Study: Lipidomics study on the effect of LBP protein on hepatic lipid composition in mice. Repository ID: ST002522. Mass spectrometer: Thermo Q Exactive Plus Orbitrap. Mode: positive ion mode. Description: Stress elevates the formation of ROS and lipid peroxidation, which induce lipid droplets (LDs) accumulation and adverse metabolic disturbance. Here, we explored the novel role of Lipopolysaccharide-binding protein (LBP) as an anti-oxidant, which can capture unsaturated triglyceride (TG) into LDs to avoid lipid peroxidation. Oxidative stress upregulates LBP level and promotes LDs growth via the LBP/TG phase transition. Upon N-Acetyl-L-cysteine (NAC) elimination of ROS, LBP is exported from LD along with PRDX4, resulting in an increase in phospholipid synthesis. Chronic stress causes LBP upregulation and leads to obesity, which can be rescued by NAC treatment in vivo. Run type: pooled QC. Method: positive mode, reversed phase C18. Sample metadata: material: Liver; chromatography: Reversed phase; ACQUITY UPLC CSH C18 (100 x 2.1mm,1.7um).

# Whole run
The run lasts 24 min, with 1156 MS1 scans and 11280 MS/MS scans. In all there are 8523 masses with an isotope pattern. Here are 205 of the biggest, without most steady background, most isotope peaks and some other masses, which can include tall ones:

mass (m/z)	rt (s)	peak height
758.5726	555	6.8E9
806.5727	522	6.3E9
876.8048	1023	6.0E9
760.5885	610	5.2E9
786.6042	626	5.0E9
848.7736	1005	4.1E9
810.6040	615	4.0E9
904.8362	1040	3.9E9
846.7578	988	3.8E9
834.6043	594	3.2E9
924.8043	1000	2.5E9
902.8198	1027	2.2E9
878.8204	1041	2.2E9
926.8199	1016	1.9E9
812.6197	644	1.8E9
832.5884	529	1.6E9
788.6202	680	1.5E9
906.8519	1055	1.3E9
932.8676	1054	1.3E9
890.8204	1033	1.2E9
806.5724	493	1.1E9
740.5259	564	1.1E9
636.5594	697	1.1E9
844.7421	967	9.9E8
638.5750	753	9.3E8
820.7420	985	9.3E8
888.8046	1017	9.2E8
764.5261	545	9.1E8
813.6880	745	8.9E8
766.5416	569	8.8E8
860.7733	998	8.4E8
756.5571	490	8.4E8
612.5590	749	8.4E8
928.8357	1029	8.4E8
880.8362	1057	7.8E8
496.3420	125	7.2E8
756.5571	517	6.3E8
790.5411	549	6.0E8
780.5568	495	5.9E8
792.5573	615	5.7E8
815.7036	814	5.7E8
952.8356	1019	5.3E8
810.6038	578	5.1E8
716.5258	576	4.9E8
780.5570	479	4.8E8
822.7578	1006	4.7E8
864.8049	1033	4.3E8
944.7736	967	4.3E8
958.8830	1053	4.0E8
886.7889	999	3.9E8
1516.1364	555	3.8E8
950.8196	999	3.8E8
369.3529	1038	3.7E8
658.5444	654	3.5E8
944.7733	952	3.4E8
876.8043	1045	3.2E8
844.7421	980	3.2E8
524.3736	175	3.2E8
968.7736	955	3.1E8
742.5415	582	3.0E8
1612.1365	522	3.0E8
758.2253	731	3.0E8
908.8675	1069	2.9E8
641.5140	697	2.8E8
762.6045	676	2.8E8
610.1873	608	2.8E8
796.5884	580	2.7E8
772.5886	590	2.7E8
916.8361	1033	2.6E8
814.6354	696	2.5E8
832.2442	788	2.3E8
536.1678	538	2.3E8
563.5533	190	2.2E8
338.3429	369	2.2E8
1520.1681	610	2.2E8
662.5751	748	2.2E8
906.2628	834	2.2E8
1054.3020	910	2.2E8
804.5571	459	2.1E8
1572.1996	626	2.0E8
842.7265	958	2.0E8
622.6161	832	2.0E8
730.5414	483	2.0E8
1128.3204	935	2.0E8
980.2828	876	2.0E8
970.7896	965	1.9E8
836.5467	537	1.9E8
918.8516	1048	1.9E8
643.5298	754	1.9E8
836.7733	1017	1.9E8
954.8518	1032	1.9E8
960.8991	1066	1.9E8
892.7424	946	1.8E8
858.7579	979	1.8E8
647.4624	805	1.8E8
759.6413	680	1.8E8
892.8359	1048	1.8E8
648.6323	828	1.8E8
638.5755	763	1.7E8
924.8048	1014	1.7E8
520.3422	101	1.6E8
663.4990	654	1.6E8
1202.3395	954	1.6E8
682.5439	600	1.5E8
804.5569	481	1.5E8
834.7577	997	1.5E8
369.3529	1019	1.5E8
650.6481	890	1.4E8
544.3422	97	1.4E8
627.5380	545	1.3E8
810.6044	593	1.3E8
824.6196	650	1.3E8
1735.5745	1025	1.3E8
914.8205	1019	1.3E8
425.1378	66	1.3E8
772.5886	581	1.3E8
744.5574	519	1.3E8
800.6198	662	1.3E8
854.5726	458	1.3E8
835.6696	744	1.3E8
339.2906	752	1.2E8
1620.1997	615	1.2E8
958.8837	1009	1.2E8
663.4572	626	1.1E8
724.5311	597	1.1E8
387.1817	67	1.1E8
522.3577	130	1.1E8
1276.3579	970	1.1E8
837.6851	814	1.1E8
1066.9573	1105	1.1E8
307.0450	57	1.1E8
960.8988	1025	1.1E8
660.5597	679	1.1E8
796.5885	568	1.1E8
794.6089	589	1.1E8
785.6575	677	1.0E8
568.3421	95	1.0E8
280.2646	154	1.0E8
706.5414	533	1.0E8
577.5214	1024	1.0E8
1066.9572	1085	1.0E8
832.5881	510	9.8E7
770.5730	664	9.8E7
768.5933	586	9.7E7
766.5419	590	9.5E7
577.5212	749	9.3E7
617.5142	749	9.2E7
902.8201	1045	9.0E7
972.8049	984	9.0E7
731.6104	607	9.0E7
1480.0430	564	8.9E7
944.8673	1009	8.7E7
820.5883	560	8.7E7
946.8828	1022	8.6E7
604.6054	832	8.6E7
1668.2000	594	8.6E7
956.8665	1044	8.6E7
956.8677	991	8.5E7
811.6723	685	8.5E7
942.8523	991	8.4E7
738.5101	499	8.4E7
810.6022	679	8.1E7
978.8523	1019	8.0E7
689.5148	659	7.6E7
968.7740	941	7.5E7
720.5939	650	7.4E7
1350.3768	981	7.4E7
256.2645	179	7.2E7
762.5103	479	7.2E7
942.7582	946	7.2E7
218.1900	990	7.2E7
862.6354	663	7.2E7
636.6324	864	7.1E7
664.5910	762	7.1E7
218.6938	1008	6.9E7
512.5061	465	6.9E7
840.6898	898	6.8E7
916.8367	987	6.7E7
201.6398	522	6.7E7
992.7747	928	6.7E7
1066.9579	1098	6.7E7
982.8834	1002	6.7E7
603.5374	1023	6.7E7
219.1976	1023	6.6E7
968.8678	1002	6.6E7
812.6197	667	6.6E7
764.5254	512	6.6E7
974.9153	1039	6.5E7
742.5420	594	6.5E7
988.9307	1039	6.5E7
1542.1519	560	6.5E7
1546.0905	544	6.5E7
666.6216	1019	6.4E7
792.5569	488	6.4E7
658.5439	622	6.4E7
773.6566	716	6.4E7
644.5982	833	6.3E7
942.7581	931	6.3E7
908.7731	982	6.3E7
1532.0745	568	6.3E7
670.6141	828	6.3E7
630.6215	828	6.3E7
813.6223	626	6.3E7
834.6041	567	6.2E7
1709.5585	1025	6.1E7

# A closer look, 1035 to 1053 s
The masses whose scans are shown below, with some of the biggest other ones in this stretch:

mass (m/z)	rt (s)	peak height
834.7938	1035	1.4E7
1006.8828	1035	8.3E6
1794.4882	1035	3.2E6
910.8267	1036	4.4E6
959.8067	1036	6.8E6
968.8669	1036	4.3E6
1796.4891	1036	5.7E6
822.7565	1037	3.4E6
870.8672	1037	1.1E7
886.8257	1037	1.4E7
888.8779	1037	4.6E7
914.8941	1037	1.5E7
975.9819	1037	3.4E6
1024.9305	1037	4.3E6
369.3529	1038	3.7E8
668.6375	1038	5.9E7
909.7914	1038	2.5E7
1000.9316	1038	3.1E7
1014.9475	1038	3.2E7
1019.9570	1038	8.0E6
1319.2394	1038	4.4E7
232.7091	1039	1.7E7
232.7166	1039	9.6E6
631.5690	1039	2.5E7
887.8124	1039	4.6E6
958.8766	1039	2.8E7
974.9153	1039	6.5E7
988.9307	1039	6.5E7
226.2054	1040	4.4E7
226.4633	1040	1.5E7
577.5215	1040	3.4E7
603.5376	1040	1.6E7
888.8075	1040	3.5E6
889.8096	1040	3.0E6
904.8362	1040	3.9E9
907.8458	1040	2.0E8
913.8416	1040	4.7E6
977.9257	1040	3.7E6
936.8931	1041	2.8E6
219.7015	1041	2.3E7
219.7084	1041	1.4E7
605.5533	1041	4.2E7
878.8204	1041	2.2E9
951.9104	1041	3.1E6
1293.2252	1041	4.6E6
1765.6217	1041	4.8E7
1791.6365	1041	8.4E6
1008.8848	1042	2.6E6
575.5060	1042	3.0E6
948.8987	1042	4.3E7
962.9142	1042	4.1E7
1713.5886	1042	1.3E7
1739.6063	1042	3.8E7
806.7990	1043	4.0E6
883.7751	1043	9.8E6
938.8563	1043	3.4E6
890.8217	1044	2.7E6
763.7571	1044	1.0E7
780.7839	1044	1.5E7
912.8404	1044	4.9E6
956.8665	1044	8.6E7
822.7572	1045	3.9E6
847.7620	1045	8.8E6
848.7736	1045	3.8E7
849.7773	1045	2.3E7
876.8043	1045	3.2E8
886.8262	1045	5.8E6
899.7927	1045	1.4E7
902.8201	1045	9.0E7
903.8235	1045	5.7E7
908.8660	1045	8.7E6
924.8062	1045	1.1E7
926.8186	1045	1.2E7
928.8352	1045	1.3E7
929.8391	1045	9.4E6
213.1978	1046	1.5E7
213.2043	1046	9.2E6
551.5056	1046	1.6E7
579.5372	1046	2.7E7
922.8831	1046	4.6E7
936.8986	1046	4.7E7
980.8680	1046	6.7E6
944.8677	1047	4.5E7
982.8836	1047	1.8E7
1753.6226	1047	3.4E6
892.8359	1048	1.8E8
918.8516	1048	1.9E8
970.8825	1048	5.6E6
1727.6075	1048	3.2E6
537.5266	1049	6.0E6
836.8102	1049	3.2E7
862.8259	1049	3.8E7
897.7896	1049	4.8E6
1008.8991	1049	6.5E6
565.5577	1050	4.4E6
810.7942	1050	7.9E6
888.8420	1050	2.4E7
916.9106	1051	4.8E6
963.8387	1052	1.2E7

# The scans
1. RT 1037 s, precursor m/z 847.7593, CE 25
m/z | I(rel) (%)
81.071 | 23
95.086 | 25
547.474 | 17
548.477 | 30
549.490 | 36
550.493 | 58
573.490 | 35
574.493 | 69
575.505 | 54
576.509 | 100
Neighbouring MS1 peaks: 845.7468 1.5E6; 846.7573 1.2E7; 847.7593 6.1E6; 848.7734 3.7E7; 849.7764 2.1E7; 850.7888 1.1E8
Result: Ion formula C53H100NO6+; adduct and structure open. What was isolated is the M+1 isotope of that ion.

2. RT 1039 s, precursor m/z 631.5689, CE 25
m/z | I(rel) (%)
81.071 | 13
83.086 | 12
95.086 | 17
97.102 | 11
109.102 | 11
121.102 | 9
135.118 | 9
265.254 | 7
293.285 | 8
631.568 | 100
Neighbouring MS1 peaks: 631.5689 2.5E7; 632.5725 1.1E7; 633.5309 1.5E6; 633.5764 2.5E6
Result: Ion formula C41H75O4+; adduct and structure open.
Fragment ions:
631.568 C41H75O4+ (precursor)
135.118 C10H15+
109.102 C8H13+
97.102 C7H13+
95.086 C7H11+
83.086 C6H11+
81.071 C6H9+

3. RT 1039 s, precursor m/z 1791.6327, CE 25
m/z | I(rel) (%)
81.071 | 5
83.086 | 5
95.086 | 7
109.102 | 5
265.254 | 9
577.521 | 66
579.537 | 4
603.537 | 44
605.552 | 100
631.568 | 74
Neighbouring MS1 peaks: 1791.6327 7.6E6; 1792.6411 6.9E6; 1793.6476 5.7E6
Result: Ion formula C114H216NO12+; adduct and structure open. This ion alone may not settle the call. Some main peaks are unassigned, so the spectrum may be mixed.

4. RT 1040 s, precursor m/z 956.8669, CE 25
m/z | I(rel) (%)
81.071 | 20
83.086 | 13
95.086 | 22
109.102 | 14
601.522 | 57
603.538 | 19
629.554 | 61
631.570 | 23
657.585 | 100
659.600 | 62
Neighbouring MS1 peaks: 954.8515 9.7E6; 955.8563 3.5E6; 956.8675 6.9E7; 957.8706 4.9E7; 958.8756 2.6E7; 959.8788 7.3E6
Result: Level 3: TG 58:4 | C61H110O6 | [M+NH4]+.
Fragment ions:
659.600 C43H79O4+
657.585 C43H77O4+
631.570 C41H75O4+
629.554 C41H73O4+
603.538 C39H71O4+
601.522 C39H69O4+
109.102 C8H13+
95.086 C7H11+
83.086 C6H11+
81.071 C6H9+

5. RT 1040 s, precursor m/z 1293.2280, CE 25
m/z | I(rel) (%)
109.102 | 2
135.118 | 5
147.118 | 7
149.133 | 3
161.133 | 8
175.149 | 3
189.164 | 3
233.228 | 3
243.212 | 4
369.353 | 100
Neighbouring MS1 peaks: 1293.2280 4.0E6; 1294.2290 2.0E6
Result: By mass alone: 161.133 C12H17+, 147.118 C11H15+, 135.118 C10H15+.

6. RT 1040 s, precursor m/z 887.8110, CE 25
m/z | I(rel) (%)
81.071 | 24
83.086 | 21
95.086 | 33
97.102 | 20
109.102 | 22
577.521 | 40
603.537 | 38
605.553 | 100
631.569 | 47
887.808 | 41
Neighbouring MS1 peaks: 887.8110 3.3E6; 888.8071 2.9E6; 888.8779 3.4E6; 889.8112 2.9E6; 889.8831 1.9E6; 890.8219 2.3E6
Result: Ion C57H107O6+, likely [M+H]+ of C57H106O6; structure open. Likely class: Glycerolipids.
Fragment ions:
887.808 C57H107O6+ (precursor)
631.569 C41H75O4+
605.553 C39H73O4+
603.537 C39H71O4+
109.102 C8H13+
97.102 C7H13+
95.086 C7H11+
83.086 C6H11+
81.071 C6H9+

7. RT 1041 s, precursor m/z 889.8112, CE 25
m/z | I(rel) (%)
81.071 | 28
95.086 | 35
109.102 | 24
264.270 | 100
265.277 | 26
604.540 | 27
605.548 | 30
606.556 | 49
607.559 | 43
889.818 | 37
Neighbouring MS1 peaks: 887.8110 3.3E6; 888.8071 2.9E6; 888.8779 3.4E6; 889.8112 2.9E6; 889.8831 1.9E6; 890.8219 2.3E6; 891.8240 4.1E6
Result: By mass alone: 109.102 C8H13+, 95.086 C7H11+, 81.071 C6H9+.

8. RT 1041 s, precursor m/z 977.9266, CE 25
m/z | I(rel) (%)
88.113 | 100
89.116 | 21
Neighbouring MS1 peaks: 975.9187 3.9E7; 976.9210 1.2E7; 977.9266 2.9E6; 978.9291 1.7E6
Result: Ion formula C61H121N2O6+; adduct and structure open. This ion alone may not settle the call.
Fragment ions:
88.113 C5H14N+

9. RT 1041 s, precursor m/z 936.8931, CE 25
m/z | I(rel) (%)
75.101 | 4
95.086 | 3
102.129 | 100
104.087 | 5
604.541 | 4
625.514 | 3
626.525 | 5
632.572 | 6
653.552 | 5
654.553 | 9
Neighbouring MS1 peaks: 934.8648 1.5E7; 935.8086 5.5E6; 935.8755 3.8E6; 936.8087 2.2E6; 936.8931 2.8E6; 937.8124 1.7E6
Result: Ion formula probably C59H116NO6+. What was isolated is the M+2 isotope of that ion.

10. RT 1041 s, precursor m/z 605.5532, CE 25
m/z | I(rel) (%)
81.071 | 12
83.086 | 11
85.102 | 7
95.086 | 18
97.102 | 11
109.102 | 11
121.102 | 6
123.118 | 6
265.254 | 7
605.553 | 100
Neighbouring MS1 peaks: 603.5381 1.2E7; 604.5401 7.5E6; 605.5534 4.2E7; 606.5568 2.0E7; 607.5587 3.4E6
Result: Ion formula C39H73O4+; adduct and structure open. Likely class: Glycerolipids.
Fragment ions:
605.553 C39H73O4+ (precursor)
265.254 C18H33O+
123.118 C9H15+
109.102 C8H13+
97.102 C7H13+
95.086 C7H11+
85.102 C6H13+
83.086 C6H11+
81.071 C6H9+

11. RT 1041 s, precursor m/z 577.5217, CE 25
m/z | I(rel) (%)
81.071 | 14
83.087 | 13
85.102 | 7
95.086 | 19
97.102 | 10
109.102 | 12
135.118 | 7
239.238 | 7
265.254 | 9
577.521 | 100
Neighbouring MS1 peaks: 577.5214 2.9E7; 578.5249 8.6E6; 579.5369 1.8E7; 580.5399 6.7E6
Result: Ion formula C37H69O4+; adduct and structure open. Likely class: Glycerolipids.
Fragment ions:
577.521 C37H69O4+ (precursor)
239.238 C16H31O+
135.118 C10H15+
109.102 C8H13+
97.102 C7H13+
95.086 C7H11+
85.102 C6H13+
83.087 C6H11+
81.071 C6H9+

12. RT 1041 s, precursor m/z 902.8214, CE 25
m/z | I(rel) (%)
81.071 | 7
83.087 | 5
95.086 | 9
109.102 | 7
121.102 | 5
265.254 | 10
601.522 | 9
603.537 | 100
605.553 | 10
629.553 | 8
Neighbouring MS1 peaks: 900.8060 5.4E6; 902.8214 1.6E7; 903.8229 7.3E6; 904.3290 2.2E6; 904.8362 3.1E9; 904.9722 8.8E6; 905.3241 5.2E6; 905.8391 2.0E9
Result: Lipid: TG 54:3 (C57H104O6, [M+NH4]+). Only the total of carbons and double bonds is known.
Fragment ions:
629.553 C41H73O4+
603.537 C39H71O4+
601.522 C39H69O4+
265.254 C18H33O+
109.102 C8H13+
95.086 C7H11+
83.087 C6H11+
81.071 C6H9+

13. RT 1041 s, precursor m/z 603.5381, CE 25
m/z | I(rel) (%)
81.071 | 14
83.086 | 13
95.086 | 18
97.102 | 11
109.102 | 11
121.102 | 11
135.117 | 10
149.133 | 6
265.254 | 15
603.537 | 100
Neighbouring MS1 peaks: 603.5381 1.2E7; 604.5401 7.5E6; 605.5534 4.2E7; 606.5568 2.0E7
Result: Ion C39H71O4+, likely [M+H-H2O]+ of C39H72O5; structure open. Likely class: Glycerolipids.
Fragment ions:
603.537 C39H71O4+ (precursor)
149.133 C11H17+
135.117 C10H15+
109.102 C8H13+
97.102 C7H13+
95.086 C7H11+
83.086 C6H11+
81.071 C6H9+

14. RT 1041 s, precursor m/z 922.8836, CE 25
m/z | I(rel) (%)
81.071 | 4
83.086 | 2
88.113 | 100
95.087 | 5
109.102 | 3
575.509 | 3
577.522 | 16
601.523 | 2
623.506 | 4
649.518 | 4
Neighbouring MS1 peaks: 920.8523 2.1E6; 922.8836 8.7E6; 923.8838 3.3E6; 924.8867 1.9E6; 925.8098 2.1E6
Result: Ion formula probably C58H116NO6+.
Fragment ions:
95.087 C7H11+

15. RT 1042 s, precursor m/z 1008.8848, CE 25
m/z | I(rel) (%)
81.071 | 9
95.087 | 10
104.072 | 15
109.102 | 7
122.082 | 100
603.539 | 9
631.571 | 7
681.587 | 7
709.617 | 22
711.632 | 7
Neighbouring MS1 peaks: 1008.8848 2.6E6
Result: By mass alone: 122.082 C4H12NO3+, 109.102 C8H13+, 104.072 C4H10NO2+, 95.087 C7H11+, 81.071 C6H9+.

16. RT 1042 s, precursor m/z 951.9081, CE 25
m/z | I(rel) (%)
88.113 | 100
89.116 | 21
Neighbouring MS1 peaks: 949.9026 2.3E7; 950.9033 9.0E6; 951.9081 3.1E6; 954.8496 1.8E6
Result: Ion formula probably C59H119N2O6+. This ion alone may not settle the call.
Fragment ions:
88.113 C5H14N+

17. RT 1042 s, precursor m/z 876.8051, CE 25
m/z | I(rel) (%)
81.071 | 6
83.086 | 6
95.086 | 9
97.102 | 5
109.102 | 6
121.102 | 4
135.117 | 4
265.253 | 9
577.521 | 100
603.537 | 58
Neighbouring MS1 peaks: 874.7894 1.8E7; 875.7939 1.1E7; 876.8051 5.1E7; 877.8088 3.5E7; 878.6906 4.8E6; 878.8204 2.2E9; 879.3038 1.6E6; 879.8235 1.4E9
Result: Level 3: TG 52:2 | C55H102O6 | [M+NH4]+.
Fragment ions:
109.102 C8H13+
97.102 C7H13+
95.086 C7H11+
83.086 C6H11+
81.071 C6H9+

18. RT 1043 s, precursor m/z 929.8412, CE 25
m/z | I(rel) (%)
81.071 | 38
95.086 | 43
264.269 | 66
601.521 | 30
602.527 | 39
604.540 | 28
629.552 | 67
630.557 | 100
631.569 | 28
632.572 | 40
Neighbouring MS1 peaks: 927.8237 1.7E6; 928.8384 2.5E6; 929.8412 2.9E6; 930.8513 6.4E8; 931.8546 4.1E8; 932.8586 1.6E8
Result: Ion formula C59H110NO6+; adduct and structure open. What was isolated is the M+1 isotope of that ion.

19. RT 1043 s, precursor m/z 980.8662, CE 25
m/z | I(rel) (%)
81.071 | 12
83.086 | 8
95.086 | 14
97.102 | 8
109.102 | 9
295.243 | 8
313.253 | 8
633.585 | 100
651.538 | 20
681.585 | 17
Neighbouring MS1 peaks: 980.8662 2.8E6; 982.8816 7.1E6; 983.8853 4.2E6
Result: Ion formula probably C63H114NO6+.
Fragment ions:
681.585 C45H77O4+
651.538 C43H71O4+
633.585 C41H77O4+
109.102 C8H13+
97.102 C7H13+
95.086 C7H11+
83.086 C6H11+
81.071 C6H9+

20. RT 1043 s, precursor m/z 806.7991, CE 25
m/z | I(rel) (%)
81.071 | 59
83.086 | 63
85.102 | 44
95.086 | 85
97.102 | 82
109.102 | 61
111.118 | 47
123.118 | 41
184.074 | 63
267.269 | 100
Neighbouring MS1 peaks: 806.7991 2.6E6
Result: By mass alone: 123.118 C9H15+, 111.118 C8H15+, 109.102 C8H13+, 97.102 C7H13+, 95.086 C7H11+, 85.102 C6H13+, 83.086 C6H11+, 81.071 C6H9+.

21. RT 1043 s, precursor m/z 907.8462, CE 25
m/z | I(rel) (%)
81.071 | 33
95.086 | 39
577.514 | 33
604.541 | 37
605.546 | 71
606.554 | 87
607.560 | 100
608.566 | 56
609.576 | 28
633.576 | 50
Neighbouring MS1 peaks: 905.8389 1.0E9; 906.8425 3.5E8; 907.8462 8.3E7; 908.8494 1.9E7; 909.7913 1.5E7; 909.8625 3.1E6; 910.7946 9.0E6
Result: Ion formula C56H111N2O6+; adduct and structure open. This ion alone may not settle the call.
Fragment ions:
633.576 C40H75NO4+•
608.566 C38H74NO4+
95.086 C7H11+
81.071 C6H9+

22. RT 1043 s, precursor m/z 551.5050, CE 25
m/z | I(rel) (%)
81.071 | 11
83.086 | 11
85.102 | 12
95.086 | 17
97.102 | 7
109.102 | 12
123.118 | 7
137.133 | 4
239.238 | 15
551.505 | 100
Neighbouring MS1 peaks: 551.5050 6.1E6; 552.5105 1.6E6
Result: Ion formula C35H67O4+; adduct and structure open.
Fragment ions:
551.505 C35H67O4+ (precursor)
239.238 C16H31O+
137.133 C10H17+
123.118 C9H15+
109.102 C8H13+
97.102 C7H13+
95.086 C7H11+
85.102 C6H13+
83.086 C6H11+
81.071 C6H9+

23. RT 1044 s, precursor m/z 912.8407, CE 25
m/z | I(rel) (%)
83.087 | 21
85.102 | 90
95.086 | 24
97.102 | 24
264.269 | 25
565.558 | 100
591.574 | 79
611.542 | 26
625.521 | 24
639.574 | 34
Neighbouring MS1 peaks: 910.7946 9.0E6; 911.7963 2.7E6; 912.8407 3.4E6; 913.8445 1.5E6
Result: Ion formula C59H110NO5+; adduct and structure open. Likely class: Glycerolipids.
Fragment ions:
639.574 C43H75O3+
611.542 C41H71O3+
591.574 C39H75O3+
97.102 C7H13+
95.086 C7H11+
85.102 C6H13+
83.087 C6H11+

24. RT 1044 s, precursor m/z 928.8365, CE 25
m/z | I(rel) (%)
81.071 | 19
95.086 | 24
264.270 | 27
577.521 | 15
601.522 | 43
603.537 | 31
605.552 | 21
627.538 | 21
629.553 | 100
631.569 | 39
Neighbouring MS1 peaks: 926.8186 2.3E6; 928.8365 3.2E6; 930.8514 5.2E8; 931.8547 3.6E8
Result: [M+NH4]+ of TG 56:4, C59H106O6 (rule-based lipid annotation).
Fragment ions:
631.569 C41H75O4+
627.538 C41H71O4+
603.537 C39H71O4+
601.522 C39H69O4+
95.086 C7H11+
81.071 C6H9+

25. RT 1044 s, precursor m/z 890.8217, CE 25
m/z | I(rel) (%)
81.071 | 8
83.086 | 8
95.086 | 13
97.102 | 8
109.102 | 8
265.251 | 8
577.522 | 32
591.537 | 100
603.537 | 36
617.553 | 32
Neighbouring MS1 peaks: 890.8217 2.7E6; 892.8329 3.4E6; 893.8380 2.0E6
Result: Lipid: TG 53:2 (C56H104O6, [M+NH4]+).
Fragment ions:
617.553 C40H73O4+
591.537 C38H71O4+
577.522 C37H69O4+
109.102 C8H13+
97.102 C7H13+
95.086 C7H11+
83.086 C6H11+
81.071 C6H9+

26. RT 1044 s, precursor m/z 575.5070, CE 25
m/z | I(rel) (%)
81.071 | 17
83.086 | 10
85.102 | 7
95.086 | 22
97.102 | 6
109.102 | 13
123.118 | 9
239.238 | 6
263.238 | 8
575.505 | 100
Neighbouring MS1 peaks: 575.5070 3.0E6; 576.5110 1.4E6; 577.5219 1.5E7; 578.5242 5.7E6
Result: Candidate ion formulas, none certain: C37H67O4+ 0.74. Under C37H67O4+: assigned ions: 239.238 C16H31O+, 123.118 C9H15+, 109.102 C8H13+, 97.102 C7H13+, 95.086 C7H11+, 85.102 C6H13+, 83.086 C6H11+, 81.071 C6H9+.

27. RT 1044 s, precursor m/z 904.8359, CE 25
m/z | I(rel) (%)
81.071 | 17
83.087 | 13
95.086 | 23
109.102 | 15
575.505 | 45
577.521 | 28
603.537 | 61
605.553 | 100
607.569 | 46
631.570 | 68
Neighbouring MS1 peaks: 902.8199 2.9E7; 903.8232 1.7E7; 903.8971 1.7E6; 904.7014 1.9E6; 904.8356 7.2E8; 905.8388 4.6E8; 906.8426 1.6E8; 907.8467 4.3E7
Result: Comes out with scan 6, and together they fit one molecule, C57H106O6, as [M+H]+ there and [M+NH4]+ here. triacylglycerol; TG 54:2; C57H106O6; [M+NH4]+.
Fragment ions:
631.570 C41H75O4+
607.569 C39H75O4+
605.553 C39H73O4+
109.102 C8H13+
95.086 C7H11+
83.087 C6H11+
81.071 C6H9+

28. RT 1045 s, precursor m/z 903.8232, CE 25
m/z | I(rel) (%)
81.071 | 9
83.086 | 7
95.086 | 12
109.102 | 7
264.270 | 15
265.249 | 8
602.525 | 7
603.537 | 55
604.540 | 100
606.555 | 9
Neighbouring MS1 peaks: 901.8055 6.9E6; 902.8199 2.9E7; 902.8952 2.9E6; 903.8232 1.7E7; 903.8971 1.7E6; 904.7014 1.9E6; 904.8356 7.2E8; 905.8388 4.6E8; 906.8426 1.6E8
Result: Ion formula C57H108NO6+; adduct and structure open. What was isolated is the M+1 isotope of that ion.

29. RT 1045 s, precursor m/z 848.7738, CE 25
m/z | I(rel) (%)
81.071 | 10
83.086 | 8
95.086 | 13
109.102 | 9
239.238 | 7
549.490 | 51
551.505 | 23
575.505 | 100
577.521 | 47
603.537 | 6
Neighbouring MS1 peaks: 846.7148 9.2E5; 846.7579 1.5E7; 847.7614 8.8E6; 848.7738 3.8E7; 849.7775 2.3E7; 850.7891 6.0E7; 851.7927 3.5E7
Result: Level 3: TG 50:2 | C53H98O6 | [M+NH4]+. Sum composition; the individual chains are not resolved.
Fragment ions:
603.537 C39H71O4+
549.490 C35H65O4+
239.238 C16H31O+
109.102 C8H13+
95.086 C7H11+
83.086 C6H11+
81.071 C6H9+

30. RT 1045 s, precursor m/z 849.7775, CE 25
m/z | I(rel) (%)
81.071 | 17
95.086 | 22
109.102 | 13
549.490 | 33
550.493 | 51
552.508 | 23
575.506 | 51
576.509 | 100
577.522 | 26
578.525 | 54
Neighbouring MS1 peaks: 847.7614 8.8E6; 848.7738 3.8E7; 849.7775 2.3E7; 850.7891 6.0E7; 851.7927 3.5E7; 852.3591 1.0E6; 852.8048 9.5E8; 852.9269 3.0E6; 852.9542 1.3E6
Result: Ion formula C53H102NO6+; adduct and structure open. What was isolated is the M+1 isotope of that ion.

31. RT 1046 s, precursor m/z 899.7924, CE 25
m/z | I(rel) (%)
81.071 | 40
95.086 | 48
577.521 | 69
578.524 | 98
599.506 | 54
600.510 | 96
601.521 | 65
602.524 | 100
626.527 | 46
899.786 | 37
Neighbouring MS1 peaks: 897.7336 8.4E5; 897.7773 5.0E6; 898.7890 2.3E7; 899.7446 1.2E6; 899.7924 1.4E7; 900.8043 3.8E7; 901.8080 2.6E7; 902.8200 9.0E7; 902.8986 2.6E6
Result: Ion formula C57H104NO6+; adduct and structure open. What was isolated is the M+1 isotope of that ion.

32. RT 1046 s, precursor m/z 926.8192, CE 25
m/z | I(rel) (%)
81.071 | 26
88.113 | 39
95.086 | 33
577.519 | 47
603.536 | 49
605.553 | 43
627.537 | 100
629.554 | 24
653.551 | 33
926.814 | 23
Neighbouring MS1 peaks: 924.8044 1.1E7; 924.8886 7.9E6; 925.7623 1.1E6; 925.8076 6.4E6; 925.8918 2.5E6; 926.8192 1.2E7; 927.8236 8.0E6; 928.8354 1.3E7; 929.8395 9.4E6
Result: Ion formula C57H109NNaO6+; adduct and structure open. This ion alone may not settle the call.
Fragment ions:
926.814 C57H109NNaO6+ (precursor)
653.551 C41H74NaO4+
627.537 C39H72NaO4+
605.553 C37H74NaO4+
603.536 C37H72NaO4+
577.519 C35H70NaO4+
95.086 C7H11+
88.113 C5H14N+
81.071 C6H9+

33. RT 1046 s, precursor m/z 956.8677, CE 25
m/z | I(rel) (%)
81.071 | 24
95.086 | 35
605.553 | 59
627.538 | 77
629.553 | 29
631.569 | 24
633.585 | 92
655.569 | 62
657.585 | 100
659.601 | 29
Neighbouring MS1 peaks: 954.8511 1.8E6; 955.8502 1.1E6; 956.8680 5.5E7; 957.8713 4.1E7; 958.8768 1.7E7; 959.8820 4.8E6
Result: Lipid: TG 58:4 (C61H110O6, [M+NH4]+).
Fragment ions:
659.601 C43H79O4+
657.585 C43H77O4+
655.569 C43H75O4+
633.585 C41H77O4+
631.569 C41H75O4+
629.553 C41H73O4+
627.538 C41H71O4+
605.553 C39H73O4+
95.086 C7H11+
81.071 C6H9+

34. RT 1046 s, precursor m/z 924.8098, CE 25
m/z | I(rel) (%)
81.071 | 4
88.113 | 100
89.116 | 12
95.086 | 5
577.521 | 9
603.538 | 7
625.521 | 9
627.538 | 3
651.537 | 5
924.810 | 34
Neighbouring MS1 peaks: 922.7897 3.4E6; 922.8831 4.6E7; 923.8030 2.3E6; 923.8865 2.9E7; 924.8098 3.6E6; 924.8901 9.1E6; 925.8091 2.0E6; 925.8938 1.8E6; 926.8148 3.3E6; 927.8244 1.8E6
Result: Ion formula C59H106NO6+; adduct and structure open. Likely class: Glycerolipids.
Fragment ions:
924.810 C59H106NO6+ (precursor)
603.538 C39H71O4+
95.086 C7H11+
81.071 C6H9+

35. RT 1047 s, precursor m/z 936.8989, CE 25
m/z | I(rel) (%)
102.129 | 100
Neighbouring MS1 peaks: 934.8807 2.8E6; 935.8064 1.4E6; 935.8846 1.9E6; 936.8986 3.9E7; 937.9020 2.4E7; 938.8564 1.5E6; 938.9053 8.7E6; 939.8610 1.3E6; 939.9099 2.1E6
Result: Ion formula C59H118NO6+; adduct and structure open.

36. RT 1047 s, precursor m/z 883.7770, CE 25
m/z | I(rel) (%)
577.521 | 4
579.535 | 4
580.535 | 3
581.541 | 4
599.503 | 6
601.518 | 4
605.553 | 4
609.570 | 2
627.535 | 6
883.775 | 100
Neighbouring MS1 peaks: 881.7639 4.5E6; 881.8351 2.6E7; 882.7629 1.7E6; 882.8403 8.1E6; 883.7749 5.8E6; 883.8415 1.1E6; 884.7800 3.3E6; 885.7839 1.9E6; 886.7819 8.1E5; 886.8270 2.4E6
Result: Ion C55H104NaO6+, likely [M+Na]+ of C55H104O6; structure open. Likely class: Glycerolipids.
Fragment ions:
883.775 C55H104NaO6+ (precursor)
627.535 C39H72NaO4+
579.535 C35H72NaO4+
577.521 C35H70NaO4+

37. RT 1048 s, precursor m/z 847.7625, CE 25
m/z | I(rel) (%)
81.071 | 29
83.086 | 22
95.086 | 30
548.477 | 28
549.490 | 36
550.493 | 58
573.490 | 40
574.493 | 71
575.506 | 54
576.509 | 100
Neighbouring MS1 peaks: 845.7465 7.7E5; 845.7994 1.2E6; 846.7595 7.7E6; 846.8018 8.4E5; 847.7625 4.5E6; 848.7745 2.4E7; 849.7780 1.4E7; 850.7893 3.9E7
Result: Ion formula C53H100NO6+; adduct and structure open. What was isolated is the M+1 isotope of that ion.

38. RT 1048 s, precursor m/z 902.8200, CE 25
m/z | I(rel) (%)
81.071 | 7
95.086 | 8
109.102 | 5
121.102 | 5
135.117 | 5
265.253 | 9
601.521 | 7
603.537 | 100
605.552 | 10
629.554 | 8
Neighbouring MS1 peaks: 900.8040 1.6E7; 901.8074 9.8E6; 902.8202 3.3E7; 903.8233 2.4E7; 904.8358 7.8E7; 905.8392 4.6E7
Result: Lipid: TG 54:3 (C57H104O6, [M+NH4]+).
Fragment ions:
629.554 C41H73O4+
135.117 C10H15+
109.102 C8H13+
95.086 C7H11+
81.071 C6H9+

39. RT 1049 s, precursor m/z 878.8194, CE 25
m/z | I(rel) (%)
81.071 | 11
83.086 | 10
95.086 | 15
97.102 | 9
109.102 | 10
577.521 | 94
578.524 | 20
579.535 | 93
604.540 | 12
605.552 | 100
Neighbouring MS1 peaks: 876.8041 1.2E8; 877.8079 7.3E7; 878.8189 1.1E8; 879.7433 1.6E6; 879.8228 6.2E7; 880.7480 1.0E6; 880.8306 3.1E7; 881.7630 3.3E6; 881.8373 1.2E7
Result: Elutes with scan 36, and the two masses fit one molecule, C55H104O6, as [M+Na]+ there and [M+NH4]+ here. So this ion is probably C55H108NO6+.

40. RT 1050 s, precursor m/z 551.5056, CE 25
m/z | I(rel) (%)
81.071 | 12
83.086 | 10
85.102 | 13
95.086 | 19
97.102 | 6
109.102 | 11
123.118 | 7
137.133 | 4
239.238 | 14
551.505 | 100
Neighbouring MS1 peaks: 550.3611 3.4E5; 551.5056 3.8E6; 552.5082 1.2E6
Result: Ion formula C35H67O4+; adduct and structure open. Likely class: Glycerolipids.
Fragment ions:
551.505 C35H67O4+ (precursor)
137.133 C10H17+
123.118 C9H15+
109.102 C8H13+
97.102 C7H13+
95.086 C7H11+
85.102 C6H13+
83.086 C6H11+
81.071 C6H9+

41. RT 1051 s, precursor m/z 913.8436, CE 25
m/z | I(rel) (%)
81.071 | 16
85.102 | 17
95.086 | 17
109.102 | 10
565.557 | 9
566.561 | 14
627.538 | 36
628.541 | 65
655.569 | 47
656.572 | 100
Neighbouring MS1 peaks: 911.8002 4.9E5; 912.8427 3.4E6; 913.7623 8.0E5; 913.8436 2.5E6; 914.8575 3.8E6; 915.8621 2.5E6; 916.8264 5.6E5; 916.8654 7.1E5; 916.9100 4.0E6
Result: Ion formula probably C59H110NO5+. What was isolated is the M+1 isotope of that ion.

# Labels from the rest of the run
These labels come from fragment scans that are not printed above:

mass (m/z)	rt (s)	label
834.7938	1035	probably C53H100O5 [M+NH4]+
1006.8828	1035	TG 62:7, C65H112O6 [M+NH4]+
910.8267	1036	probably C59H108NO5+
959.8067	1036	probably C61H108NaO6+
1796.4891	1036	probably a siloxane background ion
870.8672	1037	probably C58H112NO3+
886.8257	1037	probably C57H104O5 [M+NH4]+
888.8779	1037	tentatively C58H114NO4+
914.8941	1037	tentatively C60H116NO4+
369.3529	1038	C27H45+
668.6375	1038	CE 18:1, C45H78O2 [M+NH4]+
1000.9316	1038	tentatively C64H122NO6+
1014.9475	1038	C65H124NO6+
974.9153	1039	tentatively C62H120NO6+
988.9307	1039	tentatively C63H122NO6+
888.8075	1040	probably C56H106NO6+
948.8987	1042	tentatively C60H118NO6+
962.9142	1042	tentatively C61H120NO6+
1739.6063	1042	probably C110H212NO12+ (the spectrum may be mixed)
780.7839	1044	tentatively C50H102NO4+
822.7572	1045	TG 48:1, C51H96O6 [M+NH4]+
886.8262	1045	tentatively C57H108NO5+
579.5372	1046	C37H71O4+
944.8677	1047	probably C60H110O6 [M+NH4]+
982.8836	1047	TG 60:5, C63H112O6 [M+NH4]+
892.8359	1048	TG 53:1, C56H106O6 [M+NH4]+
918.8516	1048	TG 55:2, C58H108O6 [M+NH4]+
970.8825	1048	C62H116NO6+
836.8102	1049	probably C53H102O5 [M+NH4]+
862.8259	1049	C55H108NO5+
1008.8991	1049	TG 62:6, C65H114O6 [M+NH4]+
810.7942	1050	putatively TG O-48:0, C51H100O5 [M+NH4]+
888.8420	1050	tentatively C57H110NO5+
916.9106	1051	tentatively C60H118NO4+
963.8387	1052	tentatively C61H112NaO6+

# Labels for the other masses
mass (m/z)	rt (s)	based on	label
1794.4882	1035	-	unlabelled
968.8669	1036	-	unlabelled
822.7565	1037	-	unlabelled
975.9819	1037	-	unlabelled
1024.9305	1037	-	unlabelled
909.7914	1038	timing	probably [M+Na]+ of the molecule that gives 904.8362 (TG 54:2)
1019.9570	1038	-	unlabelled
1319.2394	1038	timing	probably [2M+NH4]+ of the molecule that gives 668.6375 (CE 18:1)
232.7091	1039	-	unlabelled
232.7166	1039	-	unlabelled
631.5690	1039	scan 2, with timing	C41H75O4+, probably an in-source fragment of the molecule that gives 904.8362 (TG 54:2)
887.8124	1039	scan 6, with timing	probably [M+H]+ of the molecule that gives 904.8362 (TG 54:2)
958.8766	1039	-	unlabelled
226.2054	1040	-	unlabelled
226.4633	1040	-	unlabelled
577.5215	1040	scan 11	C37H69O4+
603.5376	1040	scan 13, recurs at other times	probably C39H72O5 [M+H-H2O]+ (perhaps background, or a peak's tail)
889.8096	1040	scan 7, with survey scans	probably an isotope peak of 887.8124
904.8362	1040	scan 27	TG 54:2, C57H106O6 [M+NH4]+
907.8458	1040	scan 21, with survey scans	probably an isotope peak of 904.8362, and not the ion that its scan alone suggests
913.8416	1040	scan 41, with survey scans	probably an isotope peak of 912.8404
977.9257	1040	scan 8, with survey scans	probably an isotope peak of 974.9153, and not the ion that its scan alone suggests
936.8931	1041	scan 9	perhaps an isotope peak of C59H116NO6+
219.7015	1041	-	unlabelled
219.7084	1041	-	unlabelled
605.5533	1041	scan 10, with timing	C39H73O4+, probably an in-source fragment of the molecule that gives 904.8362 (TG 54:2)
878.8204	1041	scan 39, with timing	probably [M+NH4]+ of the molecule that gives 883.7751 (C55H104O6)
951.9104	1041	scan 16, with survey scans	probably an isotope peak of 948.8987, and not the ion that its scan alone suggests
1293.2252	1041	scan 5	unlabelled
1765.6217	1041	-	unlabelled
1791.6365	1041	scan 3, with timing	probably [2M+NH4]+ of the molecule that gives 904.8362 (TG 54:2)
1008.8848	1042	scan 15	unlabelled
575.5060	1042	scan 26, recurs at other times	unlabelled (perhaps background, or a peak's tail)
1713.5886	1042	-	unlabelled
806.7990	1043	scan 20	unlabelled
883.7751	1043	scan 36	probably C55H104O6 [M+Na]+
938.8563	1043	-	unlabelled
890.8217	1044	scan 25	TG 53:2, C56H104O6 [M+NH4]+
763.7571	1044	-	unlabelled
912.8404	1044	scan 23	C59H110NO5+
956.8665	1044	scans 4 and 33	TG 58:4, C61H110O6 [M+NH4]+
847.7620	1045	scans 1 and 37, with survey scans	probably an isotope peak of 846.7584
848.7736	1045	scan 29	TG 50:2, C53H98O6 [M+NH4]+
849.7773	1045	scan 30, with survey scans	probably an isotope peak of 848.7736
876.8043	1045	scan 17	TG 52:2, C55H102O6 [M+NH4]+
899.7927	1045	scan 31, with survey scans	probably an isotope peak of 898.7894
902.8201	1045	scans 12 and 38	TG 54:3, C57H104O6 [M+NH4]+
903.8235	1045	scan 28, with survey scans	probably an isotope peak of 902.8201
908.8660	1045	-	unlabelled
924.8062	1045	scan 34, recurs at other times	C59H106NO6+ (perhaps background, or a peak's tail)
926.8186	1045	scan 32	probably C57H109NNaO6+
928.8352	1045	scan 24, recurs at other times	TG 56:4, C59H106O6 [M+NH4]+ (perhaps background, or a peak's tail)
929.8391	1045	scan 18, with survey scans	probably an isotope peak of 928.8352
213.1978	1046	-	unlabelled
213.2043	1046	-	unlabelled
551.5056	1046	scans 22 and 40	C35H67O4+
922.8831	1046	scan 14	tentatively C58H116NO6+
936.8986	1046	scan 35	C59H118NO6+
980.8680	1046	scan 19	tentatively C63H114NO6+
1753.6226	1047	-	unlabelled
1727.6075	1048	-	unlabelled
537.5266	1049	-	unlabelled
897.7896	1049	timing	probably [M+Na]+ of the molecule that gives 892.8359 (TG 53:1)
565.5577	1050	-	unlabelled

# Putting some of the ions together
- At 1038 s, 2 masses probably come from one molecule, CE 18:1 (C45H78O2): 668.6375 [M+NH4]+ and 1319.2394 [2M+NH4]+.
- At 1040 s, 6 masses probably come from one molecule, TG 54:2 (C57H106O6): 904.8362 [M+NH4]+, 887.8124 [M+H]+, 909.7914 [M+Na]+, 1791.6365 [2M+NH4]+, 605.5533 fragment and 631.5690 fragment.
- At 1043 s, 2 masses probably come from one molecule, C55H104O6: 883.7751 [M+Na]+ and 878.8204 [M+NH4]+.
- At 1048 s, 2 masses probably come from one molecule, TG 53:1 (C56H106O6): 892.8359 [M+NH4]+ and 897.7896 [M+Na]+.